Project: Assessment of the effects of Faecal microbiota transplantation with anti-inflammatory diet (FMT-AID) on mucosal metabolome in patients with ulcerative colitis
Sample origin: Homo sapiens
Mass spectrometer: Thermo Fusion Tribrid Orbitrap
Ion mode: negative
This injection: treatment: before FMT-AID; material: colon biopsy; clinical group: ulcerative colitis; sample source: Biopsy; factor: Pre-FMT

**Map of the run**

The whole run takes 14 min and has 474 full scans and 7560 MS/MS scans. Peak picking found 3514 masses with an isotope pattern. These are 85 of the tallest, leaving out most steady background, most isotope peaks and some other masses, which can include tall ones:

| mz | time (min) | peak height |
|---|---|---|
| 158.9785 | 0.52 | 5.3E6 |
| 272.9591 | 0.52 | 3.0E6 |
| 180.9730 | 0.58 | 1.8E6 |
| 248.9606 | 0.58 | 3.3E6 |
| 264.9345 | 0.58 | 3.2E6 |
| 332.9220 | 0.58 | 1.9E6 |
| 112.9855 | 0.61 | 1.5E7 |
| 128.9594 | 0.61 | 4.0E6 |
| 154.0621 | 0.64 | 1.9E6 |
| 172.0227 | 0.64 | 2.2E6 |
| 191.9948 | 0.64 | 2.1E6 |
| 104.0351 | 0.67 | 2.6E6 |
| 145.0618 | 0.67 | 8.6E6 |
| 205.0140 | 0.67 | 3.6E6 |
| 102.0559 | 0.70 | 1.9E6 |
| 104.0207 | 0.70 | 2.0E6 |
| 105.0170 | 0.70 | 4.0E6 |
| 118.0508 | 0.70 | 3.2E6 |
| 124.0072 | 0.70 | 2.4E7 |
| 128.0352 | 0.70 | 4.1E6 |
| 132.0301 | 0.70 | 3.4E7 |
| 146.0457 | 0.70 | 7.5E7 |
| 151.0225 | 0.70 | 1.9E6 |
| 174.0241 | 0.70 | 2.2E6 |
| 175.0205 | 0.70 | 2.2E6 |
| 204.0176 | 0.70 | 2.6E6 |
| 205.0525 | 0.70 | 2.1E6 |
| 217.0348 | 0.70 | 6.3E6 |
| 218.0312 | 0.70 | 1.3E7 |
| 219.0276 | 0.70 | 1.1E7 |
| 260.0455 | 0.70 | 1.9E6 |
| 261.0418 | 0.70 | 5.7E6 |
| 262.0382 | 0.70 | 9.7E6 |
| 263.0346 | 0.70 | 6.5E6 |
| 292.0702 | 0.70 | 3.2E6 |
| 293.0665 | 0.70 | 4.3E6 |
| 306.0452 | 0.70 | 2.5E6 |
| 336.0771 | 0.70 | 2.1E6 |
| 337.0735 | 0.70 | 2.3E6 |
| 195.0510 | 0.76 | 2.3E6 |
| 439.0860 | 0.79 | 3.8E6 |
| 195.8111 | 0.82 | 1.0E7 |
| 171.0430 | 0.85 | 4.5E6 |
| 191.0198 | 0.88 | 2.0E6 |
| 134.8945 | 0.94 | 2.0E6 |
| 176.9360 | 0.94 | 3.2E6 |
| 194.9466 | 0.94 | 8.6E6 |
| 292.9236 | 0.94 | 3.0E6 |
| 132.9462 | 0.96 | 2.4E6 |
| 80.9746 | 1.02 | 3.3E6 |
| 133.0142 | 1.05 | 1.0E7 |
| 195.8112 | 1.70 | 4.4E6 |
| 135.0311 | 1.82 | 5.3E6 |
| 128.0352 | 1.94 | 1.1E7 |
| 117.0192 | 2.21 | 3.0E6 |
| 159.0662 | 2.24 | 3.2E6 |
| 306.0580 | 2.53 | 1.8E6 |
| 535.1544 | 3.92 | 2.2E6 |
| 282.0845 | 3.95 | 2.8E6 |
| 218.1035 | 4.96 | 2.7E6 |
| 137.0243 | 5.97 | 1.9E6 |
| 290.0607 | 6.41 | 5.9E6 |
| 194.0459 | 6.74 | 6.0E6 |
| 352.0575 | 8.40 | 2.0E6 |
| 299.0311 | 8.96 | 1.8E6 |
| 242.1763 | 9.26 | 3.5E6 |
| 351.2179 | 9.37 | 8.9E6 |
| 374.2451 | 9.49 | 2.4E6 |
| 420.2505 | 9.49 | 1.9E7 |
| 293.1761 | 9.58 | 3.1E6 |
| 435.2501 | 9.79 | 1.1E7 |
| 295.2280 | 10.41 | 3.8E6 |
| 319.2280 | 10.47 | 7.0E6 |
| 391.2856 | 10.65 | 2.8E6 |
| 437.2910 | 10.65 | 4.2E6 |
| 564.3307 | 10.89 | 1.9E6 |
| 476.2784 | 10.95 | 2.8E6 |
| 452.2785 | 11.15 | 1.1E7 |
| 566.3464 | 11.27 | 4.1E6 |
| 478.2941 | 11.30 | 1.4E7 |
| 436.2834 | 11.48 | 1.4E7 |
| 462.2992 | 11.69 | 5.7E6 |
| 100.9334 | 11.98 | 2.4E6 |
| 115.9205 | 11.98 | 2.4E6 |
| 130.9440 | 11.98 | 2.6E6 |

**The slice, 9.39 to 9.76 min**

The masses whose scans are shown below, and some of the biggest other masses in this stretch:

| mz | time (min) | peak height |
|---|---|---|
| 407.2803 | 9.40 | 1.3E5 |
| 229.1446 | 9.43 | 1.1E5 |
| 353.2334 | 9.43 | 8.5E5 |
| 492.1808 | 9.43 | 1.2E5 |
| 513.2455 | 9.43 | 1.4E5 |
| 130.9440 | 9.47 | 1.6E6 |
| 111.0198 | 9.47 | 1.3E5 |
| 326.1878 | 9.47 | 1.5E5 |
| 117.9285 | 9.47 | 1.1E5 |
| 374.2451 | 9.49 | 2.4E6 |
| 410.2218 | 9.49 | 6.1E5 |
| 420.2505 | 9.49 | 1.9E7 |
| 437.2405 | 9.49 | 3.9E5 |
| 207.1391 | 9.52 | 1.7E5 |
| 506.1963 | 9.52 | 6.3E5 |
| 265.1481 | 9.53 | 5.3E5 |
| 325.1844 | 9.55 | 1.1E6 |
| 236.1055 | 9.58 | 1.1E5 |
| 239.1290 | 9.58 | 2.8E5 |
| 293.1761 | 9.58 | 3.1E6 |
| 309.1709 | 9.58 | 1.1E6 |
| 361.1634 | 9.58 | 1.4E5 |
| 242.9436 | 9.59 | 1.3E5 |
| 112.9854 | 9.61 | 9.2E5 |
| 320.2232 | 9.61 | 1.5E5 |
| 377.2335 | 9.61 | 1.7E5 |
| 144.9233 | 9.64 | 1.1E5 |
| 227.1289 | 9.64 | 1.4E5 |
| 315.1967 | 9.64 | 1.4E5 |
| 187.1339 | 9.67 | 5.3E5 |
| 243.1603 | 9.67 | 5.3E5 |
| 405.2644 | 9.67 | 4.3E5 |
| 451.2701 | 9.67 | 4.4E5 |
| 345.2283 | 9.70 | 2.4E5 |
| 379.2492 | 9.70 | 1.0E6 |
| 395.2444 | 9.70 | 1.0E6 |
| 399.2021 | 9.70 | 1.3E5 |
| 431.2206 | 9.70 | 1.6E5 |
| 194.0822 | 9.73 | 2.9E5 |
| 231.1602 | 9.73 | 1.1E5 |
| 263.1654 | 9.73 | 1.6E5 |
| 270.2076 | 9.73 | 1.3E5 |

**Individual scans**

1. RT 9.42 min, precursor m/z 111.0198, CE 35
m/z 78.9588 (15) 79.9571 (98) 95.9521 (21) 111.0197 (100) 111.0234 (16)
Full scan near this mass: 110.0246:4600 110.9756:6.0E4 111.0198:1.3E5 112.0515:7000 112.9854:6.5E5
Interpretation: Reads as inorganic or metal-containing ion.

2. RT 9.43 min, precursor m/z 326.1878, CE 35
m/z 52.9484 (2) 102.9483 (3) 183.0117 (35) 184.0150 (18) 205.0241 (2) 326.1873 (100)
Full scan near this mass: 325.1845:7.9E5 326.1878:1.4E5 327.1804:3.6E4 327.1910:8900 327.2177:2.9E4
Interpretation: Ion C18H29O3S-, likely [M-H]- of C18H30O3S; structure open. Class: Benzene and substituted derivatives. The selected precursor is its M+1 isotope peak.

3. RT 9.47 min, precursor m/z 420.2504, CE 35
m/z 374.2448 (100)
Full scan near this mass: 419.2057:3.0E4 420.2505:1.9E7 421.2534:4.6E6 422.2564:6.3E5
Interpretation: The ion is C22H34N3O5-.
Peak assignments: 374.2448 C21H32N3O3- (loss of CH2O2)

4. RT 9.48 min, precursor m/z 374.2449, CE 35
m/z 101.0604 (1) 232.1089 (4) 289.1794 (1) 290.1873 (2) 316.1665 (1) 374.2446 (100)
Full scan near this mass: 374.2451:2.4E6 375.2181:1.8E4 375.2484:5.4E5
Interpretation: Comes out with scan 3, and together they fit one molecule, C21H33N3O3, as [M+HCOO]- there and [M-H]- here. That would make the ion C21H32N3O3-.
Peak assignments: 101.0604 C5H9O2- | 232.1089 C12H14N3O2- | 289.1794 C18H25O3- (loss of C3H7N3) | 290.1873 C16H24N3O2- (loss of C5H8O) | 316.1665 C17H22N3O3- (loss of C4H10) | 374.2446 C21H32N3O3- precursor

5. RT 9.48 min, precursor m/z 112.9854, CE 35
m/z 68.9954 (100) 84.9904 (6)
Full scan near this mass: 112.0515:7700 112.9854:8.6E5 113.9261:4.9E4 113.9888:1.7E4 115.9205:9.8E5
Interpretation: [M-H]- of C2HF3O2; best candidate, uncertain: Trifluoroacetic acid, O=C(O)C(F)(F)F.
Peak assignments: 68.9954 CF3- (loss of CO2) | 84.9904 CF3O- (loss of CO)
Ranked candidates for C2HF3O2 [M-H]-: Trifluoroacetic acid, O=C(O)C(F)(F)F, p=53% | something else, p=47%

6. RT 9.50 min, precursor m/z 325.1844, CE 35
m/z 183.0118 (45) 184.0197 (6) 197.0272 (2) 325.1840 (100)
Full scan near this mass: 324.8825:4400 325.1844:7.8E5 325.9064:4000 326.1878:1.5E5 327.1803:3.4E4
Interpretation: [M-H]- of C18H30O3S; a weak lead is 4-dodecan-6-ylbenzenesulfonic acid, CCCCCCC(CCCCC)c1ccc(S(=O)(=O)O)cc1 or something close to it. Class: Benzene and substituted derivatives.
Peak assignments: 183.0118 C8H7O3S- | 184.0197 C8H8O3S-• | 197.0272 C9H9O3S- | 325.1840 C18H29O3S- precursor

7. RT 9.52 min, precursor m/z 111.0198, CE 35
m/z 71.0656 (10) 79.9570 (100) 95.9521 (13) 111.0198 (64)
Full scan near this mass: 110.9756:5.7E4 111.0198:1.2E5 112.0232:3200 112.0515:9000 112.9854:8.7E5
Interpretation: Reads as inorganic or metal-containing ion. This scan alone may not settle the call.

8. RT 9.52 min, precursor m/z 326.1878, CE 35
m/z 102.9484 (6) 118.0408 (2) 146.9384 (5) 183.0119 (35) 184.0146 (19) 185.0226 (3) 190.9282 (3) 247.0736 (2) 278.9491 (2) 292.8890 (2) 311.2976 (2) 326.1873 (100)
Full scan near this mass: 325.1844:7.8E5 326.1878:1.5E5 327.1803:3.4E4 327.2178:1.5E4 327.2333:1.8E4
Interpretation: [M-H]- of C18H30O3S; a weak lead is 4-dodecan-6-ylbenzenesulfonic acid, CCCCCCC(CCCCC)c1ccc(S(=O)(=O)O)cc1 or something close to it. The selected precursor is its M+1 isotope peak.

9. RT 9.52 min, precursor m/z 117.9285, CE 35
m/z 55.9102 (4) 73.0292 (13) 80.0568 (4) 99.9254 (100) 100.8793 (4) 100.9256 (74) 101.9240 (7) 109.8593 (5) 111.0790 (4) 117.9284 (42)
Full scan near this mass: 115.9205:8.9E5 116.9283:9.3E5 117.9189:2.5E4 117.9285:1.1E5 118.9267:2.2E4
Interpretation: Reads as inorganic or metal-containing ion.

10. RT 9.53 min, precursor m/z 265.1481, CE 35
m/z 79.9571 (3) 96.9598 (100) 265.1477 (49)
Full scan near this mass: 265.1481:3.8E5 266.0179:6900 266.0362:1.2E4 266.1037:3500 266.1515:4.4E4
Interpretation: [M-H]- of C12H26O4S; probably Dodecyl sulfate, CCCCCCCCCCCCOS(=O)(=O)O or a near isomer.
Peak assignments: 96.9598 HO4S- | 265.1477 C12H25O4S- precursor

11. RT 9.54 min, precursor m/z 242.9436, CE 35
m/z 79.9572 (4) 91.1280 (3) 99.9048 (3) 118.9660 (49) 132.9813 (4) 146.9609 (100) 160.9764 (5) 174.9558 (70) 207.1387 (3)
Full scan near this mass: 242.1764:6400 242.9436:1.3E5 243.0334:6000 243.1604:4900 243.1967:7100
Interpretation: Reads as inorganic or metal-containing ion.

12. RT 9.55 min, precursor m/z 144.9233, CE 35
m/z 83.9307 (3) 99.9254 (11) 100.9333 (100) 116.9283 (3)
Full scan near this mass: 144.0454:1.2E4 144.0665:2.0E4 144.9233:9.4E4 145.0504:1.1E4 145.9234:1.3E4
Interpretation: Reads as inorganic or metal-containing ion.

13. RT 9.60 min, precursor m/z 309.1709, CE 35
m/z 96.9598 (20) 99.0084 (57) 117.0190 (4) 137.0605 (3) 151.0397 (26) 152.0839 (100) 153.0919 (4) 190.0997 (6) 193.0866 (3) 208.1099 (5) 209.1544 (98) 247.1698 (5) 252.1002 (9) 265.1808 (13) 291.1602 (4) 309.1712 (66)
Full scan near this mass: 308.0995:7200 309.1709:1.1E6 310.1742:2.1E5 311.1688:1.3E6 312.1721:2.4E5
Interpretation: The ion is C17H25O5-.
Peak assignments: 99.0084 C4H3O3- | 151.0397 C8H7O3- | 152.0839 C9H12O2-• | 153.0919 C9H13O2- | 209.1544 C13H21O2- | 247.1698 C16H23O2- (loss of CH2O3) | 265.1808 C16H25O3- (loss of CO2) | 291.1602 C17H23O4- (loss of H2O) | 309.1712 C17H25O5- precursor

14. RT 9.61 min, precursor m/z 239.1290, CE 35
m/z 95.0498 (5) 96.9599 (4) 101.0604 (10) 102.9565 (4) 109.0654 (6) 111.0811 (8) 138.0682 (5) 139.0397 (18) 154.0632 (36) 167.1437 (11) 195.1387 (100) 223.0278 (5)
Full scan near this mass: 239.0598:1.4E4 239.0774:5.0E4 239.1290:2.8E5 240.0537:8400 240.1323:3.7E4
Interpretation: Ion C13H19O4-, likely [M-H]- of C13H20O4; structure open.
Peak assignments: 95.0498 C6H7O- | 101.0604 C5H9O2- | 109.0654 C7H9O- | 111.0811 C7H11O- | 139.0397 C7H7O3- | 154.0632 C8H10O3-• | 167.1437 C11H19O- (loss of C2O3) | 195.1387 C12H19O2- (loss of CO2)
Ranked candidates for C13H20O4 [M-H]-: CC(C)CC(=O)C1=C(O)C(CC(C)C)OC1=O, p=7% | CC(C)(C)C(=O)C1(O)OC(=O)C=C1C(C)(C)C (in silico), p=7% | something else, p=86%

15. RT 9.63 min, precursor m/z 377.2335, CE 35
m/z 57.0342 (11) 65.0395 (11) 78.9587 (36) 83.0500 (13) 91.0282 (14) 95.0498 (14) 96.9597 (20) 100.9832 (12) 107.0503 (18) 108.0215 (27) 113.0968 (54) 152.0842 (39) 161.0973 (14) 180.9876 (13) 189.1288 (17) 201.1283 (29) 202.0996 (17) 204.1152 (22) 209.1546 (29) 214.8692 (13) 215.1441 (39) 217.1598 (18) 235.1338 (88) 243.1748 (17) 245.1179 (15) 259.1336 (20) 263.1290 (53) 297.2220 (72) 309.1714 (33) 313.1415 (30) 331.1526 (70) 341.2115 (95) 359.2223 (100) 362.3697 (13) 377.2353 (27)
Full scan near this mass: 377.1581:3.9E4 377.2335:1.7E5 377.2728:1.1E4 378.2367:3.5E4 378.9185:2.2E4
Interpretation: Ion C22H33O5-, likely [M-H]- of C22H34O5; structure open. Class: Fatty Acyls.
Peak assignments: 57.0342 C3H5O- | 65.0395 C5H5- | 83.0500 C5H7O- | 95.0498 C6H7O- | 107.0503 C7H7O- | 108.0215 C6H4O2-• | 113.0968 C7H13O- | 152.0842 C9H12O2-• | 161.0973 C11H13O- | 189.1288 C13H17O- | 201.1283 C14H17O- | 202.0996 C13H14O2-• | 204.1152 C13H16O2-• | 209.1546 C13H21O2- | 215.1441 C15H19O- | 217.1598 C15H21O- | 235.1338 C14H19O3- | 243.1748 C17H23O- | 245.1179 C15H17O3- | 259.1336 C16H19O3- | 263.1290 C15H19O4- | 297.2220 C21H29O- (loss of CH4O4) | 341.2115 C22H29O3- (loss of 2 H2O) | 359.2223 C22H31O4- (loss of H2O) | 377.2353 C22H33O5- precursor
Ranked candidates for C22H34O5 [M-H]-: CCCCCC(O)C=CC1C(=O)CC(O)C1CC=CCC=CCCC(=O)O (in silico), p=5% | 8-iso-16-cyclohexyl-tetranor Prostaglandin E2, O=C(O)CCCC=CCC1C(=O)CC(O)C1C=CC(O)CC1CCCCC1, p=3% | CCCCCC(O)C=CC1C(CC#CCCCC(=O)O)C(=O)C(C)(C)C1O, p=3% | CCCCCC(O)C=CC12CC3OC(CC3O1)C2CC=CCCCC(=O)O, p=3% | something else, p=86%

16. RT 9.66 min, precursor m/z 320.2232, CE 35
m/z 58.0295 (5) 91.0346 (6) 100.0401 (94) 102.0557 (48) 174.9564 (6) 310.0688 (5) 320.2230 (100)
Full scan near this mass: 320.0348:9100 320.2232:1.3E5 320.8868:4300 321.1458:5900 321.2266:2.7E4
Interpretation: Ion C19H30NO3-, likely [M-H]- of C19H31NO3; structure open.
Peak assignments: 58.0295 C2H4NO- | 100.0401 C4H6NO2- | 102.0557 C4H8NO2- | 320.2230 C19H30NO3- precursor
Ranked candidates for C19H31NO3 [M-H]-: CC(C)(C)c1cc(CCC(=O)NCCO)cc(C(C)(C)C)c1O, p=49% | something else, p=51%

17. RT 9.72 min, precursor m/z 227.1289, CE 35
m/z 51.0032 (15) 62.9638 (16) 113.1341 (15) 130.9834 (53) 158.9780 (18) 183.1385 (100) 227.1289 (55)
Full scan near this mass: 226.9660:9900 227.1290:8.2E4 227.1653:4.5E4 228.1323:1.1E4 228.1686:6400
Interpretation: A weak lead: FA 12:2;O2, C12H20O4, [M-H]-.
Peak assignments: 113.1341 C8H17- | 183.1385 C11H19O2- (loss of CO2) | 227.1289 C12H19O4- precursor

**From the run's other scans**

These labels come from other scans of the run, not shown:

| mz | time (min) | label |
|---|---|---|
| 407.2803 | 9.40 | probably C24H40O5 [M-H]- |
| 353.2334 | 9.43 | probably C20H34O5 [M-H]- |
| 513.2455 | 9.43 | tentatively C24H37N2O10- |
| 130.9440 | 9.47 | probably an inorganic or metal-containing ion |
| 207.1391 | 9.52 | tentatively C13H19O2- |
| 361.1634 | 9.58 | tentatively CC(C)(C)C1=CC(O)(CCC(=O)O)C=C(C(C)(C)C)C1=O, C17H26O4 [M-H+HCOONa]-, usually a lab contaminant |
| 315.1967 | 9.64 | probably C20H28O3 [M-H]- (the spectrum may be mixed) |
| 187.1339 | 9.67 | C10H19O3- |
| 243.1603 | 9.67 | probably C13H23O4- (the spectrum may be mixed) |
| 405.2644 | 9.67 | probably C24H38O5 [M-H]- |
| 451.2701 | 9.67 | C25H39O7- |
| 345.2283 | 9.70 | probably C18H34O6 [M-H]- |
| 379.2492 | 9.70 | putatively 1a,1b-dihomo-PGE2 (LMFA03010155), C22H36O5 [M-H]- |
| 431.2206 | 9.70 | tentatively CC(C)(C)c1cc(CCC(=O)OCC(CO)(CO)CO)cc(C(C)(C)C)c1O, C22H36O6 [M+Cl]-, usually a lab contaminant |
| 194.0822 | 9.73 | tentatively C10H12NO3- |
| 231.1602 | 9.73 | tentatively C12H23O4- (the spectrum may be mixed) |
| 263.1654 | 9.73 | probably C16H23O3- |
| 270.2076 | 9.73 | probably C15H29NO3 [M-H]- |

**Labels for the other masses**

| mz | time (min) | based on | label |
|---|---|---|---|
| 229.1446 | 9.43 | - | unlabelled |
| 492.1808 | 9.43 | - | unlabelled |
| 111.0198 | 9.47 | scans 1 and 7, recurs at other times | probably an inorganic or metal-containing ion (perhaps background, or a peak's tail) |
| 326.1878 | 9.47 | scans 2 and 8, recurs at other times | perhaps an isotope peak of C18H29O3S- (perhaps background, or a peak's tail) |
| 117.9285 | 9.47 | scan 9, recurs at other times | probably an inorganic or metal-containing ion (perhaps background, or a peak's tail) |
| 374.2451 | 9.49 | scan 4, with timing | probably [M-H]- of the molecule that gives 420.2505 (C21H33N3O3) |
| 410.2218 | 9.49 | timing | probably [M+Cl]- of the molecule that gives 420.2505 (C21H33N3O3) |
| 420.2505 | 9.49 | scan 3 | C22H34N3O5-, which with 374.2451, 410.2218 and 437.2405 fits [M+HCOO]- of C21H33N3O3 |
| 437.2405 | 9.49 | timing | probably [M+NO3]- of the molecule that gives 420.2505 (C21H33N3O3) |
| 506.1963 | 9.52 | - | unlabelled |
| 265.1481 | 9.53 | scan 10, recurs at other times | likely Dodecyl sulfate or an isomer, C12H26O4S [M-H]-, usually a lab contaminant (perhaps background, or a peak's tail) |
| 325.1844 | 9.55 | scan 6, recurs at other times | tentatively 4-dodecan-6-ylbenzenesulfonic acid or an isomer, C18H30O3S [M-H]-, usually a lab contaminant (perhaps background, or a peak's tail) |
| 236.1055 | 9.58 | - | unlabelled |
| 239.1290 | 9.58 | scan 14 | probably C13H20O4 [M-H]- |
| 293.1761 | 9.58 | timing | probably [M-H]- of the molecule that gives 361.1634 (tentatively CC(C)(C)C1=CC(O)(CCC(=O)O)C=C(C(C)(C)C)C1=O), usually a lab contaminant |
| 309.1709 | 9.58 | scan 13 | C17H25O5- |
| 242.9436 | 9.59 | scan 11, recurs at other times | probably an inorganic or metal-containing ion (perhaps background, or a peak's tail) |
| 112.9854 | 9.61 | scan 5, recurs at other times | tentatively Trifluoroacetic acid, C2HF3O2 [M-H]-, usually a lab contaminant (perhaps background, or a peak's tail) |
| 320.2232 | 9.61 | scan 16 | probably C19H31NO3 [M-H]- |
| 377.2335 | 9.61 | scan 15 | probably C22H34O5 [M-H]- |
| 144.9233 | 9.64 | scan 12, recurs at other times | probably an inorganic or metal-containing ion (perhaps background, or a peak's tail) |
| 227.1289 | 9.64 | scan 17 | tentatively FA 12:2;O2, C12H20O4 [M-H]- |
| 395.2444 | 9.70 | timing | probably [M-H]- of the molecule that gives 431.2206 (C22H36O6), usually a lab contaminant |
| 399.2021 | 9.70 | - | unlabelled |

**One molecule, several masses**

- At 9.49 min, 4 masses probably come from one molecule, C21H33N3O3: 420.2505 [M+HCOO]-, 374.2451 [M-H]-, 410.2218 [M+Cl]- and 437.2405 [M+NO3]-.
- At 9.58 min, 2 masses probably come from one molecule, tentatively CC(C)(C)C1=CC(O)(CCC(=O)O)C=C(C(C)(C)C)C1=O (C17H26O4), usually a lab contaminant: 361.1634 [M-H+HCOONa]- and 293.1761 [M-H]-.
- At 9.70 min, 2 masses probably come from one molecule, tentatively CC(C)(C)c1cc(CCC(=O)OCC(CO)(CO)CO)cc(C(C)(C)C)c1O (C22H36O6), usually a lab contaminant: 431.2206 [M+Cl]- and 395.2444 [M-H]-.